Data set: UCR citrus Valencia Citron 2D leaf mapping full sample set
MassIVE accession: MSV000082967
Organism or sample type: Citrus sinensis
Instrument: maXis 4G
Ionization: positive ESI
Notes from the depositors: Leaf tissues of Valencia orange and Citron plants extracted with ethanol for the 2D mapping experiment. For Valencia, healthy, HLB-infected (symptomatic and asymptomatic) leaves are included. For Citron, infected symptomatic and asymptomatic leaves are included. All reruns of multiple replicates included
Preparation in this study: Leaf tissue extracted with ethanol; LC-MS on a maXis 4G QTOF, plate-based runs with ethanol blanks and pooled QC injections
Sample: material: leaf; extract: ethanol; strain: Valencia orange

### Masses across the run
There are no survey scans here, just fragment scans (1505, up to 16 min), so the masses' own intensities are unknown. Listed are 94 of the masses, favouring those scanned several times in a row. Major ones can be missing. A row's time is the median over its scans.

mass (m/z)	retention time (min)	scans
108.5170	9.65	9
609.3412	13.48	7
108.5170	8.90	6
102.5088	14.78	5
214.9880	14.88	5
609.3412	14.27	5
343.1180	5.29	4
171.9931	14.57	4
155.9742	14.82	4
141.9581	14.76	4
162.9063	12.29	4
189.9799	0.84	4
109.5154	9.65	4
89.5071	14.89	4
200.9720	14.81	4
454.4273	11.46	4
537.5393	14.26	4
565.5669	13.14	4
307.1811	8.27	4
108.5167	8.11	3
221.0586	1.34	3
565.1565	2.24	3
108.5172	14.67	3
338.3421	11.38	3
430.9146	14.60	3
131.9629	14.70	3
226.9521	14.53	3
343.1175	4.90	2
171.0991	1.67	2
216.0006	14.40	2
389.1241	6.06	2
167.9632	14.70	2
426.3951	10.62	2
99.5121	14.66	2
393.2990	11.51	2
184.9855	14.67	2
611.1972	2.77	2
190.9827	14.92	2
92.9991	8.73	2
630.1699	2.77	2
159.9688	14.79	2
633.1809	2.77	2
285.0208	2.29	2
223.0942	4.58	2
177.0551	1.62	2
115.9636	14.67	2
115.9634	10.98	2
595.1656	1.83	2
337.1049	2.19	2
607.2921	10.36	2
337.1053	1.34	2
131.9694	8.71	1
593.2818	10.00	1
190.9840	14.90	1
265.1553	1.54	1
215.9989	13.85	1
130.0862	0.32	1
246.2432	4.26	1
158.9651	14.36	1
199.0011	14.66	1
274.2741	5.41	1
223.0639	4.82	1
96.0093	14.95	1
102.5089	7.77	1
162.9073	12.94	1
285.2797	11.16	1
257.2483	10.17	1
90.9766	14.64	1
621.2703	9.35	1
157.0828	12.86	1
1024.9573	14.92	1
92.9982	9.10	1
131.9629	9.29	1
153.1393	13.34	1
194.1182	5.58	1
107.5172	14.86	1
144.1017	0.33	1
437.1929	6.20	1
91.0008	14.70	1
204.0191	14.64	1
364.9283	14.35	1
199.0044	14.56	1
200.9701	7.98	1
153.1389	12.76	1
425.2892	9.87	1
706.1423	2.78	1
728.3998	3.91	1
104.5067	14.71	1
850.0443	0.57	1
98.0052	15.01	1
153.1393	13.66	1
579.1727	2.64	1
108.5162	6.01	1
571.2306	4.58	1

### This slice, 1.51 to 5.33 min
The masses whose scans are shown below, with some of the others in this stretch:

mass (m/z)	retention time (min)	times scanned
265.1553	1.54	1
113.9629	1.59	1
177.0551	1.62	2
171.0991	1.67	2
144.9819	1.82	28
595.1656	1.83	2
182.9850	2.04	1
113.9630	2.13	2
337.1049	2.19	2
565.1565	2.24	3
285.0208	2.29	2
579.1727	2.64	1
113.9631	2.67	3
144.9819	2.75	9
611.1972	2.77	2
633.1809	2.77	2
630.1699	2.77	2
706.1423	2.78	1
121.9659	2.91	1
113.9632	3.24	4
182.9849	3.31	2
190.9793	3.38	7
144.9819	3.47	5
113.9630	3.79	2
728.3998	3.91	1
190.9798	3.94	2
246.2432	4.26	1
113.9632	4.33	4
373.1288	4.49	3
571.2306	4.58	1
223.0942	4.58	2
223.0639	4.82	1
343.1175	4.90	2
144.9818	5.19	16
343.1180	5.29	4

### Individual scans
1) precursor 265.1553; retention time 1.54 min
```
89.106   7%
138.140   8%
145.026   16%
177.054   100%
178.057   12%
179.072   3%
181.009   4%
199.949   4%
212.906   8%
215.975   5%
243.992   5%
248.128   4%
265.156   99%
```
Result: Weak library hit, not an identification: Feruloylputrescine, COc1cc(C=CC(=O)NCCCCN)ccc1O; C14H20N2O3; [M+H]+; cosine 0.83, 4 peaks. No formula scored well.

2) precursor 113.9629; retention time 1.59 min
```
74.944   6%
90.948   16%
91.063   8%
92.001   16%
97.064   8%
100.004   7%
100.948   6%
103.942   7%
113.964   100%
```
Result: Reads as inorganic or metal-containing ion. This scan alone may not settle the call.

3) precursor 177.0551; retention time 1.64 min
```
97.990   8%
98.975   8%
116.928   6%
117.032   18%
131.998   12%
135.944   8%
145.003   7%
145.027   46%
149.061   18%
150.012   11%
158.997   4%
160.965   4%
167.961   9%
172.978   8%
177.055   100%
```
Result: Ion C10H9O3+, likely [M+H]+ of C10H8O3; structure open.

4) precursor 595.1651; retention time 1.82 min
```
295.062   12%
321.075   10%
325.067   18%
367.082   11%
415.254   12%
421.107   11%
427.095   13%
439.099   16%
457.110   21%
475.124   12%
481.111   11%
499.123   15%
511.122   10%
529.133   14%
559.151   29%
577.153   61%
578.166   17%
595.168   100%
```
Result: Fragment formulas: 577.153 C27H29O14+, 457.110 C23H21O10+. Composition C27H31O15+; not identified further.

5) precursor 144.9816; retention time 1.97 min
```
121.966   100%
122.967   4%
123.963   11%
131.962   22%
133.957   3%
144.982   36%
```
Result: Reads as inorganic or metal-containing ion.

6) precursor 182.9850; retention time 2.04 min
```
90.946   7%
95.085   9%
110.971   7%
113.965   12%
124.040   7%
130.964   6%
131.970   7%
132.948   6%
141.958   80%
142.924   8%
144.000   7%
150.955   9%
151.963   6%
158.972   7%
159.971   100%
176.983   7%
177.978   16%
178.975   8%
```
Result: Reads as inorganic or metal-containing ion.

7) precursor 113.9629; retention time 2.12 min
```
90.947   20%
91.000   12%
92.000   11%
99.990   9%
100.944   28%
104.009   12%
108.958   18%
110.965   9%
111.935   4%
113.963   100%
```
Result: Reads as iron adduct ion (FeC2H4NO+). This scan alone may not settle the call.

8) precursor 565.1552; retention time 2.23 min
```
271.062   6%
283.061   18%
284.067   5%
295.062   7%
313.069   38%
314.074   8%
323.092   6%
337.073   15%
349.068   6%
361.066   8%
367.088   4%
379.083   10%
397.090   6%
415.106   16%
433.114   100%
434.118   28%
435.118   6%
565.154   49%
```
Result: Ion C26H29O14+, likely [M+H]+ of C26H28O14; structure open. Likely class: Flavonoids.
Structure candidates for C26H28O14 [M+H]+, most likely first: Isovitexin 2''-O-arabinoside, O=c1cc(-c2ccc(O)cc2)oc2cc(O)c(C3OC(CO)C(O)C(O)C3OC3OCC(O)C(O)C3O)c(O)c12, p=10% | O=c1cc(-c2ccc(O)cc2)oc2c(C3OC(CO)C(O)C(O)C3OC3OCC(O)C(O)C3O)c(O)cc(O)c12, p=6% | O=c1cc(-c2ccc(O)cc2)oc2c(C3OC(CO)C(O)C(O)C3OC3OC(CO)C(O)C3O)c(O)cc(O)c12, p=4% | something else, p=80%

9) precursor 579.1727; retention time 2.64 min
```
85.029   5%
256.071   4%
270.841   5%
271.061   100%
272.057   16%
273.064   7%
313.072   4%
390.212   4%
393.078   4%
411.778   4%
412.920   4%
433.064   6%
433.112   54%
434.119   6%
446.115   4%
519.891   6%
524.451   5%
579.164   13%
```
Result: Peaks explained: 433.112 C21H21O10+, 433.064 C16H17O14+, 393.078 C18H17O10+, 313.072 C17H13O6+, 271.061 C15H11O5+, 85.029 C4H5O2+. Tentatively Isorhoifolin, CC1OC(OCC2OC(Oc3cc(O)c4c(=O)cc(-c5ccc(O)cc5)oc4c3)C(O)C(O)C2O)C(O)C(O)C1O or a related isomer (C27H30O14, [M+H]+).

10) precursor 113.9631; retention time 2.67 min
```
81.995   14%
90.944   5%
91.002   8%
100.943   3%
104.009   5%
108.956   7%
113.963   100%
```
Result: Reads as inorganic or metal-containing ion. This scan alone may not settle the call.

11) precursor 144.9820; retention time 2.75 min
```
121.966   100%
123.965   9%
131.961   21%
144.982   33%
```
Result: Reads as inorganic or metal-containing ion.

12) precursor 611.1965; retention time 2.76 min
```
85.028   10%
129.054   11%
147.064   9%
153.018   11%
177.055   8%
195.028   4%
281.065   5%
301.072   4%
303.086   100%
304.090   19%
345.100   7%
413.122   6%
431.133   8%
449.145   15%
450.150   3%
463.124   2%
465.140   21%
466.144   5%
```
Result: [M+H]+ of Hesperidin (C28H34O15); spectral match. COc1ccc(C2CC(=O)c3c(O)cc(OC4OC(COC5OC(C)C(O)C(O)C5O)C(O)C(O)C4O)cc3O2)cc1O The spectrum does not separate it from 7-[(2-O-alpha-L-Rhamnopyranosyl-beta-D-glucopyranosyl)oxy]-4',5-dihydroxy-3'-methoxyflavanone (COc1cc(C2CC(=O)c3c(O)cc(OC4OC(CO)C(O)C(O)C4OC4OC(C)C(O)C(O)C4O)cc3O2)ccc1O). (Flavonoids)

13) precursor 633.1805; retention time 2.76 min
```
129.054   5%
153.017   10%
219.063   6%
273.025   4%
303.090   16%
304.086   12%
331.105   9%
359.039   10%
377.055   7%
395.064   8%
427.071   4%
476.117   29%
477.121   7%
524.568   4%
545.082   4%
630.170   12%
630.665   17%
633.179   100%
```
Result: Comes out with scan 12, and the two masses fit one molecule, C28H34O15, as [M+H]+ there and [M+Na]+ here. [M+Na]+ of C28H34O15; probably Hesperidin, COc1ccc(C2CC(=O)c3c(O)cc(OC4OC(COC5OC(C)C(O)C(O)C5O)C(O)C(O)C4O)cc3O2)cc1O or a near isomer. This scan alone may not settle the call.
Structure candidates for C28H34O15 [M+Na]+, most likely first: Hesperidin, COc1ccc(C2CC(=O)c3c(O)cc(OC4OC(COC5OC(C)C(O)C(O)C5O)C(O)C(O)C4O)cc3O2)cc1O, p=43% | Clematin, COc1cc(C2CC(=O)c3c(O)cc(OC4OC(COC5OC(C)C(O)C(O)C5O)C(O)C(O)C4O)cc3O2)ccc1O, p=11% | Neohesperidin, COc1ccc(C2CC(=O)c3c(O)cc(OC4OC(CO)C(O)C(O)C4OC4OC(C)C(O)C(O)C4O)cc3O2)cc1O, p=4% | COc1ccc(C2CC(=O)c3c(O)cc(OC4OC(CO)C(OC5OC(C)C(O)C(O)C5O)C(O)C4O)cc3O2)cc1O, p=3% | something else, p=39%

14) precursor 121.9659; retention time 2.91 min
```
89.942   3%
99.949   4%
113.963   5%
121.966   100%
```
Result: Reads as inorganic or metal-containing ion. This scan alone may not settle the call.

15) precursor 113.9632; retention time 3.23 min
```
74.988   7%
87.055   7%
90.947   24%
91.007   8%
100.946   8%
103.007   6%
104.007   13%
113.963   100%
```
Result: Reads as iron adduct ion (FeC2H4NO+). This scan alone may not settle the call.

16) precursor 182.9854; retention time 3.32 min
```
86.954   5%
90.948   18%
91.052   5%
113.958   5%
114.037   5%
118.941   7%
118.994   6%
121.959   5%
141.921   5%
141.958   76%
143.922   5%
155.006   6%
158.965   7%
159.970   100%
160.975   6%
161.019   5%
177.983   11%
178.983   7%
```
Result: Reads as inorganic or metal-containing ion.

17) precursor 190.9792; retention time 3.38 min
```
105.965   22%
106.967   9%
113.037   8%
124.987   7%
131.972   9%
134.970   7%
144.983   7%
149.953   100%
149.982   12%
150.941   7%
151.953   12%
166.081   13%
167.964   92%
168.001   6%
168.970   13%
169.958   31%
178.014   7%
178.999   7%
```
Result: Reads as inorganic or metal-containing ion.

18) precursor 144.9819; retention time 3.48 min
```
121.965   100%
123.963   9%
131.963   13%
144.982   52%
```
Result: Reads as inorganic or metal-containing ion.

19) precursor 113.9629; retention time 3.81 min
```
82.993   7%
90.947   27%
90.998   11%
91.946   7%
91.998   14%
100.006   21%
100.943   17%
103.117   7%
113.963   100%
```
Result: Reads as inorganic or metal-containing ion. This scan alone may not settle the call.

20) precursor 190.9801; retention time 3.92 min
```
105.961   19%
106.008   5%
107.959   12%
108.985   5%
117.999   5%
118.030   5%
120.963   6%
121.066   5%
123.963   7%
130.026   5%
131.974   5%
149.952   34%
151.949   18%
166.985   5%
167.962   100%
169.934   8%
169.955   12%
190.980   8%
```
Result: Reads as inorganic or metal-containing ion.

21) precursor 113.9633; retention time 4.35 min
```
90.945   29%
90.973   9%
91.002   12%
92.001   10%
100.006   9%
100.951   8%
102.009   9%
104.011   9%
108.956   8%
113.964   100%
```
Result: Reads as inorganic or metal-containing ion. This scan alone may not settle the call.

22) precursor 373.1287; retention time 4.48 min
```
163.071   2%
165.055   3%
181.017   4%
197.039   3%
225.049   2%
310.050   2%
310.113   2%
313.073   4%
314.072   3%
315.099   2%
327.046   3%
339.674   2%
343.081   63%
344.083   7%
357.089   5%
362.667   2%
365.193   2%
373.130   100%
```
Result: Assigned ions: 343.081 C18H15O7+, 165.055 C9H9O3+. Ion C20H21O7+, likely [M+H]+ of C20H20O7; structure open.

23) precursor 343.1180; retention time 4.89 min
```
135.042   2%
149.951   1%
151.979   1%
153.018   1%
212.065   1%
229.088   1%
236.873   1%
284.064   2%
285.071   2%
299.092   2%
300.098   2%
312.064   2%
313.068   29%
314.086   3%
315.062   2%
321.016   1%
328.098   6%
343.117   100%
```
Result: Assigned product ions: 313.068 C17H13O6+, 299.092 C17H15O5+, 153.018 C7H5O4+. Ion C19H19O6+, likely [M+H]+ of C19H18O6; structure open.

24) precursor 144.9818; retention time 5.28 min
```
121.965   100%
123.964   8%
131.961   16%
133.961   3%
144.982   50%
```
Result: Reads as inorganic or metal-containing ion.

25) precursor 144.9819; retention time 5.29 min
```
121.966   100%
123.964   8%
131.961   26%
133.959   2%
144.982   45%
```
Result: Reads as inorganic or metal-containing ion.

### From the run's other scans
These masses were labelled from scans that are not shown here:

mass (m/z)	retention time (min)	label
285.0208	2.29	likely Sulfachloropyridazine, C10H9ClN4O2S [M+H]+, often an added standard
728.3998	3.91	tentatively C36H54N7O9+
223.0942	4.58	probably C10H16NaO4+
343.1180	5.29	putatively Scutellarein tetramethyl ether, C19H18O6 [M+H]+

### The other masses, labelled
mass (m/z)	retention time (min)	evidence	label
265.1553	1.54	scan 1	unassigned
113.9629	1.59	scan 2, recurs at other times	probably an inorganic or metal-containing ion (perhaps background, or a peak's tail)
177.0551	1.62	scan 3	probably C10H8O3 [M+H]+
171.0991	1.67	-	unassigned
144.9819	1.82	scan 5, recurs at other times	probably an inorganic or metal-containing ion (perhaps background, or a peak's tail)
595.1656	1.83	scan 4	C27H31O15+
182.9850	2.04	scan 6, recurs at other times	probably an inorganic or metal-containing ion (perhaps background, or a peak's tail)
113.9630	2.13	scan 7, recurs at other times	probably an iron adduct ion (perhaps background, or a peak's tail)
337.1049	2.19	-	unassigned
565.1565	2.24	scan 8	probably C26H28O14 [M+H]+
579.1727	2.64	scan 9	tentatively Isorhoifolin or an isomer, C27H30O14 [M+H]+
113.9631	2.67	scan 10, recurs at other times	probably an inorganic or metal-containing ion (perhaps background, or a peak's tail)
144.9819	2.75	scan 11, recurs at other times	probably an inorganic or metal-containing ion (perhaps background, or a peak's tail)
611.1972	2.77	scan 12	putatively Hesperidin or an isomer, C28H34O15 [M+H]+
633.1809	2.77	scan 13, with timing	probably [M+Na]+ of the molecule that gives 611.1972 (putatively Hesperidin or an isomer)
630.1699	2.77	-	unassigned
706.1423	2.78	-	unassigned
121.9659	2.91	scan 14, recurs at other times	probably an inorganic or metal-containing ion (perhaps background, or a peak's tail)
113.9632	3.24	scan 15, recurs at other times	probably an iron adduct ion (perhaps background, or a peak's tail)
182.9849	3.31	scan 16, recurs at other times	probably an inorganic or metal-containing ion (perhaps background, or a peak's tail)
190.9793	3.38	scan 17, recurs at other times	probably an inorganic or metal-containing ion (perhaps background, or a peak's tail)
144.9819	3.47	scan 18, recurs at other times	probably an inorganic or metal-containing ion (perhaps background, or a peak's tail)
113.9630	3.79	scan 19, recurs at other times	probably an inorganic or metal-containing ion (perhaps background, or a peak's tail)
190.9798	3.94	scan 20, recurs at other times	probably an inorganic or metal-containing ion (perhaps background, or a peak's tail)
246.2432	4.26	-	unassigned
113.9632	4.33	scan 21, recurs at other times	probably an inorganic or metal-containing ion (perhaps background, or a peak's tail)
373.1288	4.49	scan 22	probably C20H20O7 [M+H]+
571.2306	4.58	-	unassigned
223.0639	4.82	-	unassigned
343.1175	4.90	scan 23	probably C19H18O6 [M+H]+
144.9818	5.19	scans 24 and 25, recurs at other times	probably an inorganic or metal-containing ion (perhaps background, or a peak's tail)

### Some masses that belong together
- At 2.77 min, 2 masses probably come from one molecule, putatively Hesperidin or an isomer (C28H34O15): 611.1972 [M+H]+ and 633.1809 [M+Na]+.